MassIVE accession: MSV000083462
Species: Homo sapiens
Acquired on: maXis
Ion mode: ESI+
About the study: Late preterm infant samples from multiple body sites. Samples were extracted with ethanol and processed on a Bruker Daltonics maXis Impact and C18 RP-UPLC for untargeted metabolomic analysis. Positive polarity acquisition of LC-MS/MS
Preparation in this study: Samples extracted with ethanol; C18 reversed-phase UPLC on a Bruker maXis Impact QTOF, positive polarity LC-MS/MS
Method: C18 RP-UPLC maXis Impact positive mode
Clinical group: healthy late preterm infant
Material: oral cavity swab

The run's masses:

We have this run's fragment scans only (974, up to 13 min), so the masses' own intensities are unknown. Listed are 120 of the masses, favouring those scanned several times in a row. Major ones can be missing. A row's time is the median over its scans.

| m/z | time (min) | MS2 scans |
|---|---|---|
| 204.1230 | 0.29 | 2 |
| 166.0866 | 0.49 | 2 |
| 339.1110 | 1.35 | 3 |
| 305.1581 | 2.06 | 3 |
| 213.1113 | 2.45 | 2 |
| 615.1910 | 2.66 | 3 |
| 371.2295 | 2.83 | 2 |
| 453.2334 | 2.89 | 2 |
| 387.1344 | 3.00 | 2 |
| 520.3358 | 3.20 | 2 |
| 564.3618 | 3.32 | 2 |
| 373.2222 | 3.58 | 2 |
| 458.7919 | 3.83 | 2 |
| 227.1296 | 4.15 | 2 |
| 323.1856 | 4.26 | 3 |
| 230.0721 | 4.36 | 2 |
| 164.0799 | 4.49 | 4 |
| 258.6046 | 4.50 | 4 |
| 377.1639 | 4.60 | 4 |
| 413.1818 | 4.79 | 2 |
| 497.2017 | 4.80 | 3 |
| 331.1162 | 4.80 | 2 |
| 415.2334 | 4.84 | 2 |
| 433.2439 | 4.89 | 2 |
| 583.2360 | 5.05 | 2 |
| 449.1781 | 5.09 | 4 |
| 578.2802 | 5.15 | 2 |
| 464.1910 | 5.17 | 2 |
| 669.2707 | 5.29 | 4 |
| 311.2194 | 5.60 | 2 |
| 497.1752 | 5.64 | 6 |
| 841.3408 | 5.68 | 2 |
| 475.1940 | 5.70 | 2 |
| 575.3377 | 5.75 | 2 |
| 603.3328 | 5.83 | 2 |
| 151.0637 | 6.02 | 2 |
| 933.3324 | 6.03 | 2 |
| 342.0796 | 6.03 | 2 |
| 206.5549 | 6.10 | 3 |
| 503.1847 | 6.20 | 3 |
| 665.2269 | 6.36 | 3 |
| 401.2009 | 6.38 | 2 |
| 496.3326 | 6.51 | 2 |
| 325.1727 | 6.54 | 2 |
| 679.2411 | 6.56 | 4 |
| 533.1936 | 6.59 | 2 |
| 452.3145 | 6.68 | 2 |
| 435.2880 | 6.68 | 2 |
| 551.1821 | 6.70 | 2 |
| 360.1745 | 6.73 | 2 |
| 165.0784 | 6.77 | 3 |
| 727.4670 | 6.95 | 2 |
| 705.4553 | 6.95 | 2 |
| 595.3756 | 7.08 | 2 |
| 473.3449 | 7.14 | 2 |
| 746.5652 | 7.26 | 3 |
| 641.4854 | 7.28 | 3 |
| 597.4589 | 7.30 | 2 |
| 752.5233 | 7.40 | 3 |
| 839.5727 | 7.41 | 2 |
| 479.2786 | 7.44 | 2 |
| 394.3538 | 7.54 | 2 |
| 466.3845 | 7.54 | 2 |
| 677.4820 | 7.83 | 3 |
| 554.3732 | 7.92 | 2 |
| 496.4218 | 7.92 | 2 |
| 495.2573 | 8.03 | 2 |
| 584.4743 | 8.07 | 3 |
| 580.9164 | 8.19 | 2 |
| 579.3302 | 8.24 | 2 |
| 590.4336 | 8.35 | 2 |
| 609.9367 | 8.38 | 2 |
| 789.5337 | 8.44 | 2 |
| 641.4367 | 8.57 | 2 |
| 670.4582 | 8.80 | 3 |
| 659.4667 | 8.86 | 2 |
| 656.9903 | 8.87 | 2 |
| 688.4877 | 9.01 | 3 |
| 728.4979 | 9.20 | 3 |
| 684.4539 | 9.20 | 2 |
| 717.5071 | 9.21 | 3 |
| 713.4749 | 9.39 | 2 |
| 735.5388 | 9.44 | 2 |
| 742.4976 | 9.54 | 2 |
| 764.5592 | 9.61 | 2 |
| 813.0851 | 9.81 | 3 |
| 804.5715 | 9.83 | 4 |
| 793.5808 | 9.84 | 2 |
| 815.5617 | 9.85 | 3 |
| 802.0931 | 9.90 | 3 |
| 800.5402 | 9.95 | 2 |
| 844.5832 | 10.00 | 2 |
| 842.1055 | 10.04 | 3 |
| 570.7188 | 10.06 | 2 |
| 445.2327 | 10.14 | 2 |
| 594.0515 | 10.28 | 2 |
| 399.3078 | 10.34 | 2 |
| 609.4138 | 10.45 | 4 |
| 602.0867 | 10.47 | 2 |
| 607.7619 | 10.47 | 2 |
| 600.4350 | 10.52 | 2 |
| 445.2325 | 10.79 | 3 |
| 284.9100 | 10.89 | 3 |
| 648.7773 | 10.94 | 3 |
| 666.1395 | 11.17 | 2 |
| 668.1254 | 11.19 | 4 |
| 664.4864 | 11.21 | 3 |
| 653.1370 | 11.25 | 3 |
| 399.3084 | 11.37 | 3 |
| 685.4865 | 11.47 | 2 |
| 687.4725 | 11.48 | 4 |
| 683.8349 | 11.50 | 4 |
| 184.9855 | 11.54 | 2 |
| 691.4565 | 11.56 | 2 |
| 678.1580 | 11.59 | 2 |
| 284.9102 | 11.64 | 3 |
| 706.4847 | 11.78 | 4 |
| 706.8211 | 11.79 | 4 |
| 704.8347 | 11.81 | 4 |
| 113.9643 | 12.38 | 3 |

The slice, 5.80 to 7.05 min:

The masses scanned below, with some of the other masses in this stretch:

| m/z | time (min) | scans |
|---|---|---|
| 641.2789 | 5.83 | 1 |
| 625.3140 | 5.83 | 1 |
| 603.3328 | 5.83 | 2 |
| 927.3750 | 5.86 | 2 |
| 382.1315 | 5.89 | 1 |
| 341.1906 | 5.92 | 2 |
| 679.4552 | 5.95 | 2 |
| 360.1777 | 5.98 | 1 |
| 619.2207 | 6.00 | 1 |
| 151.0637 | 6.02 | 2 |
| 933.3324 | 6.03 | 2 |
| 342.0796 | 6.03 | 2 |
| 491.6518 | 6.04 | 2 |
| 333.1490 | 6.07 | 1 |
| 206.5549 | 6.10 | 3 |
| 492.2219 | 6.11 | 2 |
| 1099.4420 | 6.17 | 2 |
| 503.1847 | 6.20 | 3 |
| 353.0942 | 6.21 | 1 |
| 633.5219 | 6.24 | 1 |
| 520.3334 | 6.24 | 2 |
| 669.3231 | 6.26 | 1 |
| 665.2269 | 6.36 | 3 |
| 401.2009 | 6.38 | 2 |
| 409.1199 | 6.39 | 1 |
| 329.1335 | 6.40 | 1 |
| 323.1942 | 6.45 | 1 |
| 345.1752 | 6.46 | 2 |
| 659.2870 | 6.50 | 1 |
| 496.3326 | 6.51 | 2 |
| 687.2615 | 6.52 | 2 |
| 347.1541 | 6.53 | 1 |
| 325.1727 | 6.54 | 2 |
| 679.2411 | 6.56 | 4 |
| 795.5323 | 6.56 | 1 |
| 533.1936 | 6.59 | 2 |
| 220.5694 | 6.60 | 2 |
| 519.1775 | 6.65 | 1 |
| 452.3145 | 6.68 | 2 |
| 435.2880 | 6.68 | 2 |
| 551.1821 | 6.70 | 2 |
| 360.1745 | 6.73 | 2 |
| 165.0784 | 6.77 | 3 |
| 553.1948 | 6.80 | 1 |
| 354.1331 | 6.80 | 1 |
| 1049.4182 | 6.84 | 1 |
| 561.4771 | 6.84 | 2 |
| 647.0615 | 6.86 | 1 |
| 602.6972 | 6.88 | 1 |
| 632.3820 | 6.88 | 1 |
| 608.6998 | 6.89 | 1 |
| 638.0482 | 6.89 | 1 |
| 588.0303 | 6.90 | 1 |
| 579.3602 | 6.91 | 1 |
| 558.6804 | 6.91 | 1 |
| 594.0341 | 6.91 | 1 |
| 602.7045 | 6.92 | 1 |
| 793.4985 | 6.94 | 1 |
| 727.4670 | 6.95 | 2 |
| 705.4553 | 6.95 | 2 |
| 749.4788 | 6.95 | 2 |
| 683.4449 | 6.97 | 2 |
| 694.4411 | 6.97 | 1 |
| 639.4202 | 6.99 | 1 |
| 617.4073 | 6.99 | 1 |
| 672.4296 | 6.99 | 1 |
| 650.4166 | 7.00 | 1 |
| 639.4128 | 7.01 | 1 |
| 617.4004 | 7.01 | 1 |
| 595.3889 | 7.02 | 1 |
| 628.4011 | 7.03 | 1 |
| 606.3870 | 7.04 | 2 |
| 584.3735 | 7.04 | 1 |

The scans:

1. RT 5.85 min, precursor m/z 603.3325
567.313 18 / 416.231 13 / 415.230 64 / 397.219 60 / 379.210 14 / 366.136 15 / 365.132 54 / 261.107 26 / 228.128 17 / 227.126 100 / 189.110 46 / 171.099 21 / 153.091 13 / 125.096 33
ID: Best ion formula, uncertain: C30H51O12+. This ion alone may not settle the call. Some main peaks are unassigned, so the spectrum may be mixed.

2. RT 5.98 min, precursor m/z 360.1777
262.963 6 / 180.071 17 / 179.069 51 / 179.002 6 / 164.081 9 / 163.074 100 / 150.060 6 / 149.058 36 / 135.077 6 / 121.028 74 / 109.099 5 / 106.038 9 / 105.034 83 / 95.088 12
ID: The ion is C20H26NO5+. A better scan would help confirm this.
Peak assignments:
  179.069: C10H11O3+
  149.058: C9H9O2+
  121.028: C7H5O2+
  105.034: C7H5O+

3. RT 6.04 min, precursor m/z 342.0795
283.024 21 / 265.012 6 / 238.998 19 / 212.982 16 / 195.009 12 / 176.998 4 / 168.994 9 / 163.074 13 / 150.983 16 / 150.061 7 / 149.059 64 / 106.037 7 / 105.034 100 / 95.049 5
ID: Probably not a sample metabolite as such: calcium adduct ion, CaC17H19N2OCl+.

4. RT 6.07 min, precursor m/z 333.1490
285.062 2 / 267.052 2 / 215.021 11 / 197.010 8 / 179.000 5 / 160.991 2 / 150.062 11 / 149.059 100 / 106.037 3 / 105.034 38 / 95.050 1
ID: [M+NH4]+ of C18H18O5; best candidate, uncertain: Diethylene glycol dibenzoate, O=C(OCCOCCOC(=O)c1ccccc1)c1ccccc1. What was isolated is the M+1 isotope of that ion.

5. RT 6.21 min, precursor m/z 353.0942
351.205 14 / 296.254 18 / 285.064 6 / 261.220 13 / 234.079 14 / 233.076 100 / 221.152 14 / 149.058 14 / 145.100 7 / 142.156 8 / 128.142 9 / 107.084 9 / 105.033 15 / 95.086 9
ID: By mass alone: 128.142 C8H18N+.

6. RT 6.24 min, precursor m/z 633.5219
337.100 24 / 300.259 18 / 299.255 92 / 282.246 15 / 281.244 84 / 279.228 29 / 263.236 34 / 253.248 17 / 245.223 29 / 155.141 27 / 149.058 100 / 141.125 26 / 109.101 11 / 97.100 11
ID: By mass alone: 97.100 C7H13+.

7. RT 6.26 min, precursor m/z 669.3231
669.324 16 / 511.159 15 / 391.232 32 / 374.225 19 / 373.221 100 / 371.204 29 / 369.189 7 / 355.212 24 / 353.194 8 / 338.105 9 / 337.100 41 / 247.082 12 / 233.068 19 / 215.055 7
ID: Ranked ion formulas (unconfirmed): C37H50O9P+ 0.22.

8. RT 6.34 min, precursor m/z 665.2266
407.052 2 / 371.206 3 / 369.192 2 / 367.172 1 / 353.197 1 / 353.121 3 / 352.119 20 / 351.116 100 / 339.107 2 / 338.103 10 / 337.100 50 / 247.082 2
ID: Ranked ion formulas (unconfirmed): C28H41O18+ 0.40; C35H37O13+ 0.14.

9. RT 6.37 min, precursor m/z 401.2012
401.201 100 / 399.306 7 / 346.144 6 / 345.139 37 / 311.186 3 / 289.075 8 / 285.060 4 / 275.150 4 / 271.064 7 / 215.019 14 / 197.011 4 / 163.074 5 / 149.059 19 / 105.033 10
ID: Ranked ion formulas (unconfirmed): C21H29N4O2S+ 0.09. Neutral losses: C4H8 to 345.139.

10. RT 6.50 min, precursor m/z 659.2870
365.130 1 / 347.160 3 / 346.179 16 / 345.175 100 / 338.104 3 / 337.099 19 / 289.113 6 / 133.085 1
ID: Ranked ion formulas (unconfirmed): C31H47O15+ 0.15.

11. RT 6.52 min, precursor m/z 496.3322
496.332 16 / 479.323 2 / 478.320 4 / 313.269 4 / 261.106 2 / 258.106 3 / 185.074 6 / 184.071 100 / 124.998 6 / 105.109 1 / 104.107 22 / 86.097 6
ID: By mass alone: 104.107 C5H14NO+, 86.097 C5H12N+.

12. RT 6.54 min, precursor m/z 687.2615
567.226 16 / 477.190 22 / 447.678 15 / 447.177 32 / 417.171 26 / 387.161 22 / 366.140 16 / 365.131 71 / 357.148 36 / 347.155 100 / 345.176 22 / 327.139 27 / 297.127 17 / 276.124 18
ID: Ranked ion formulas (unconfirmed): C35H43O14+ 0.11.

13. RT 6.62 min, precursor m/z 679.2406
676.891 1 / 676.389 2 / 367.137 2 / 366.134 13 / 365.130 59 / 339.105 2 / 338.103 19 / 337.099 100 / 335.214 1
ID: Ranked ion formulas (unconfirmed): C36H39O13+ 0.19.

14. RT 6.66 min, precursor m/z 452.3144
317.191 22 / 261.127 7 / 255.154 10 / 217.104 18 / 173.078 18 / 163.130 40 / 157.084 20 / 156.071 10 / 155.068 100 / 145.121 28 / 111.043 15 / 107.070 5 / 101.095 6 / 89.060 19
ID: By mass alone: 107.070 C4H11O3+, 89.060 C4H9O2+.

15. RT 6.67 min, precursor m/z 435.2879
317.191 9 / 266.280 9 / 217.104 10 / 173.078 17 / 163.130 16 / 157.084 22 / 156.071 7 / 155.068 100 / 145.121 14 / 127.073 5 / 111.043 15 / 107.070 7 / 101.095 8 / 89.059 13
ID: By mass alone: 107.070 C4H11O3+, 89.059 C4H9O2+.

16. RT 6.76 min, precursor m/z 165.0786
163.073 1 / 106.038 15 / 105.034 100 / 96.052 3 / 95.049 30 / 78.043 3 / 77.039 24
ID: Ranked ion formulas (unconfirmed): C7H9N4O+ 0.29.

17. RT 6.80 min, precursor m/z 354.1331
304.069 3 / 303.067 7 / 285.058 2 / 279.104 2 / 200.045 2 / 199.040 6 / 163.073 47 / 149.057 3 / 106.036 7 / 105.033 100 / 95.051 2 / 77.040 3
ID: Best ion formula, uncertain: C18H21NNaO5+. This ion alone may not settle the call.
Peak assignments:
  199.040: C12H7O3+
  163.073: C8H12NaO2+

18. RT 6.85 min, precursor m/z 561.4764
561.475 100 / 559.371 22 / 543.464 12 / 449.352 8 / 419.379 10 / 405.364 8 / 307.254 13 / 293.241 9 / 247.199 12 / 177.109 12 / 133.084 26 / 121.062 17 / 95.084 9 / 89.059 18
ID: Neutral losses: H2O to 543.464. By mass alone: 89.059 C4H9O2+.

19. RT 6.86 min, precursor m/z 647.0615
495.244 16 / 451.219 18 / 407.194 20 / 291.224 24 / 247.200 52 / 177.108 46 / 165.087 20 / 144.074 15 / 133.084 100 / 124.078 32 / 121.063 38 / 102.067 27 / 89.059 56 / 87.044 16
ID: By mass alone: 89.059 C4H9O2+, 87.044 C4H7O2+.

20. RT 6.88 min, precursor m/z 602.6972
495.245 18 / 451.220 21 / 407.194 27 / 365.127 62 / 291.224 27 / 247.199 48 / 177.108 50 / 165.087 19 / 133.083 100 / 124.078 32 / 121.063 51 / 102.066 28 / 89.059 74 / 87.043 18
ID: By mass alone: 89.059 C4H9O2+, 87.043 C4H7O2+.

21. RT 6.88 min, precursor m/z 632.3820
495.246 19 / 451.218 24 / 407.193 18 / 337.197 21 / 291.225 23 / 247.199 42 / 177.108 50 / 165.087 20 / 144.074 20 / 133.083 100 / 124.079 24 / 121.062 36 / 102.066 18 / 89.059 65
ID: By mass alone: 89.059 C4H9O2+.

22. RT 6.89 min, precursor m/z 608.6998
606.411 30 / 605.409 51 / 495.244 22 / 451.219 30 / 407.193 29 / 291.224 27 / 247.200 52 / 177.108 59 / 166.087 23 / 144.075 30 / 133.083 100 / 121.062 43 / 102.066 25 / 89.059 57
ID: By mass alone: 89.059 C4H9O2+.

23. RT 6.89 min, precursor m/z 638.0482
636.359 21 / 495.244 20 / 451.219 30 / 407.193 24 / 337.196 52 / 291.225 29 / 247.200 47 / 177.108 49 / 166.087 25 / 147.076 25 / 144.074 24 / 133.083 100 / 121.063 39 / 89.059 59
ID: By mass alone: 89.059 C4H9O2+.

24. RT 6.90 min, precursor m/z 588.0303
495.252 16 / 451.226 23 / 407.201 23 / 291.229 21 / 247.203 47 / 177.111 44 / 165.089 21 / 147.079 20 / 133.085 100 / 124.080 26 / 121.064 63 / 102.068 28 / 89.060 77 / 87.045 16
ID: By mass alone: 89.060 C4H9O2+, 87.045 C4H7O2+.

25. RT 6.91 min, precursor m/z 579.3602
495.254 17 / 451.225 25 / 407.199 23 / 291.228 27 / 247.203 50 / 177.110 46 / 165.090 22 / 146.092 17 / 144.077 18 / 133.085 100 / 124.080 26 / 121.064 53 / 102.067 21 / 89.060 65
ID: By mass alone: 89.060 C4H9O2+.

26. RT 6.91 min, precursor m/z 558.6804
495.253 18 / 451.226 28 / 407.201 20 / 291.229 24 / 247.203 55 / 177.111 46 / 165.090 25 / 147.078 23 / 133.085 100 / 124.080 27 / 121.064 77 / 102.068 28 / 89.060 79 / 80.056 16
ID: By mass alone: 89.060 C4H9O2+.

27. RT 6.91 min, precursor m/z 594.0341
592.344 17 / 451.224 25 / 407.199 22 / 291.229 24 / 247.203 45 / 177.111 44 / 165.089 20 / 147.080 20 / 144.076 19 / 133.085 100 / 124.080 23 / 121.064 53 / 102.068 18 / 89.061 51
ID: By mass alone: 89.061 C4H9O2+.

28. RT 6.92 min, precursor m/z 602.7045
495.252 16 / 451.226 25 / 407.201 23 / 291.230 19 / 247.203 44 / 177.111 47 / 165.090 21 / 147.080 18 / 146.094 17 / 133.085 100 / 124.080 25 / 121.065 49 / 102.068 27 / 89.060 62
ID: By mass alone: 89.060 C4H9O2+.

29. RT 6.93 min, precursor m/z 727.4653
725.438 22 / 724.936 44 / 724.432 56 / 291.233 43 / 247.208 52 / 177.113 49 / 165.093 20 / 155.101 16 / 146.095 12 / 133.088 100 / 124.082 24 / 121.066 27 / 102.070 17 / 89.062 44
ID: By mass alone: 89.062 C4H9O2+.

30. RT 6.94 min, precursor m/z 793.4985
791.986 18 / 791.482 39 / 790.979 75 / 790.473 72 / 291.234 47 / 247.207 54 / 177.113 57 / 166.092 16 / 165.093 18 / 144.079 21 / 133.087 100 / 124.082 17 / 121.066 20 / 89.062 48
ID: By mass alone: 89.062 C4H9O2+.

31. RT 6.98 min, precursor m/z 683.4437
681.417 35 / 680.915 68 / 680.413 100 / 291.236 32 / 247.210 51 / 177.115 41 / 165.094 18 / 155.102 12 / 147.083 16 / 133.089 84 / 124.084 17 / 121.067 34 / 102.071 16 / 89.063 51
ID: Best ion formula, uncertain: C35H64NaO11+. A better scan would help confirm this.

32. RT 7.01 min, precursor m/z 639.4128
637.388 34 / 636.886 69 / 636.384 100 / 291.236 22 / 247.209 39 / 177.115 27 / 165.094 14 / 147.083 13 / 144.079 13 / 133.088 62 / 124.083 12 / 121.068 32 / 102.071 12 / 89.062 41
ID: Best ion formula, uncertain: C33H60NaO10+. A better scan would help confirm this.

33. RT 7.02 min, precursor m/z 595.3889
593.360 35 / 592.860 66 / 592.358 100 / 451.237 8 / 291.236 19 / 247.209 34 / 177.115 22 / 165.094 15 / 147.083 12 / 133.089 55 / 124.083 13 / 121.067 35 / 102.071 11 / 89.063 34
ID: Best ion formula, uncertain: C31H56NaO9+. A better scan would help confirm this.

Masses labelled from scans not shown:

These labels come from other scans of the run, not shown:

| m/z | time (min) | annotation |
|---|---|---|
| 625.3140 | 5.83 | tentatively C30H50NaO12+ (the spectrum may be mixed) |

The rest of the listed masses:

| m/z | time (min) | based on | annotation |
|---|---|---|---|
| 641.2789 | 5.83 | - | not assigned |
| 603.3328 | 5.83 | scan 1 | tentatively C30H51O12+ (the spectrum may be mixed) |
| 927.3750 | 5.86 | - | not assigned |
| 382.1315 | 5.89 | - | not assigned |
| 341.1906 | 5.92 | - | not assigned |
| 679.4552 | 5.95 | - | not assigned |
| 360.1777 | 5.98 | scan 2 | probably C20H26NO5+ |
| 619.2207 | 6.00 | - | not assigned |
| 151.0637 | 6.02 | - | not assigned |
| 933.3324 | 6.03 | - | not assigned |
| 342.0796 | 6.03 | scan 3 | probably a calcium adduct ion |
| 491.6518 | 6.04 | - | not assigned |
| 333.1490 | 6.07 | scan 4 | perhaps an isotope peak of C18H22NO5+ |
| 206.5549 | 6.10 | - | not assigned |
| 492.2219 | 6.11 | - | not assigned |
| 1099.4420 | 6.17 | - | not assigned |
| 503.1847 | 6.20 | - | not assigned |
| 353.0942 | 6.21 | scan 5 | not assigned |
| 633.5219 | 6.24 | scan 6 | not assigned |
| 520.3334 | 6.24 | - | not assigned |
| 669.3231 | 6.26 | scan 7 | not assigned |
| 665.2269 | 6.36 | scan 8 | not assigned |
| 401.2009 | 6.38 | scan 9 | not assigned |
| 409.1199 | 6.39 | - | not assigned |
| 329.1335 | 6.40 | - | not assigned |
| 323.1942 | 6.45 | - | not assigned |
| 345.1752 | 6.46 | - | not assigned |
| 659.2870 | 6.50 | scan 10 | not assigned |
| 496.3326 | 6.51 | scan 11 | not assigned |
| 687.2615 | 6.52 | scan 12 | not assigned |
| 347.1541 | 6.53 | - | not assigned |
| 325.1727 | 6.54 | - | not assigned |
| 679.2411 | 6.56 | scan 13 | not assigned |
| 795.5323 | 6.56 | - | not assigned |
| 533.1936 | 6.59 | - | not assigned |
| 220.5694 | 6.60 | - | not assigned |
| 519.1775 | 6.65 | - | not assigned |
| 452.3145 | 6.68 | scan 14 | not assigned |
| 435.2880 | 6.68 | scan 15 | not assigned |
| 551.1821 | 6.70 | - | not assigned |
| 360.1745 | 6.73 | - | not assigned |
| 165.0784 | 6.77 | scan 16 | not assigned |
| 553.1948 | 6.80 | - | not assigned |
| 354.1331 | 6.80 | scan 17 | tentatively C18H21NNaO5+ |
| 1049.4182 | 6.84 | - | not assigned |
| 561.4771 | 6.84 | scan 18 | not assigned |
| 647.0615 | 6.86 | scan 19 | not assigned |
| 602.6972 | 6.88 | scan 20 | not assigned |
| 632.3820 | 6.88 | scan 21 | not assigned |
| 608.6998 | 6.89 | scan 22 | not assigned |
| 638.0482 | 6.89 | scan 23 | not assigned |
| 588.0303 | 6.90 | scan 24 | not assigned |
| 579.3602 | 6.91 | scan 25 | not assigned |
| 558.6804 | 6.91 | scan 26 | not assigned |
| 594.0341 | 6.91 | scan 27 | not assigned |
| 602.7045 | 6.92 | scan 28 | not assigned |
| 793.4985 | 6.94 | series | likely an ethoxylated polymer, one of a series 44.026 Da apart in neutral mass |
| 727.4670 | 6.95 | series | likely an ethoxylated polymer, one of a series 44.026 Da apart in neutral mass |
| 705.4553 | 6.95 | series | likely an ethoxylated polymer, one of a series 44.026 Da apart in neutral mass |
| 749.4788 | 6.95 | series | likely an ethoxylated polymer, one of a series 44.026 Da apart in neutral mass |
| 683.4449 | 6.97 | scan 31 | tentatively C35H64NaO11+, in a PEG-type series, so probably a contaminant |
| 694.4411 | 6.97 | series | likely an ethoxylated polymer, one of a series 44.026 Da apart in neutral mass |
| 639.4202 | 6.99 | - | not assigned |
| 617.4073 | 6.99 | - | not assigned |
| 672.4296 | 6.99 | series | likely an ethoxylated polymer, one of a series 44.026 Da apart in neutral mass |
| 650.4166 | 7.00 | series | likely an ethoxylated polymer, one of a series 44.026 Da apart in neutral mass |
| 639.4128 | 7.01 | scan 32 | tentatively C33H60NaO10+ |
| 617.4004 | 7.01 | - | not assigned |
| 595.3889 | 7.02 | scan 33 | tentatively C31H56NaO9+ |
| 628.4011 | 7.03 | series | likely an ethoxylated polymer, one of a series 44.026 Da apart in neutral mass |
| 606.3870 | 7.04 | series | likely an ethoxylated polymer, one of a series 44.026 Da apart in neutral mass |
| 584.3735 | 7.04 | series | likely an ethoxylated polymer, one of a series 44.026 Da apart in neutral mass |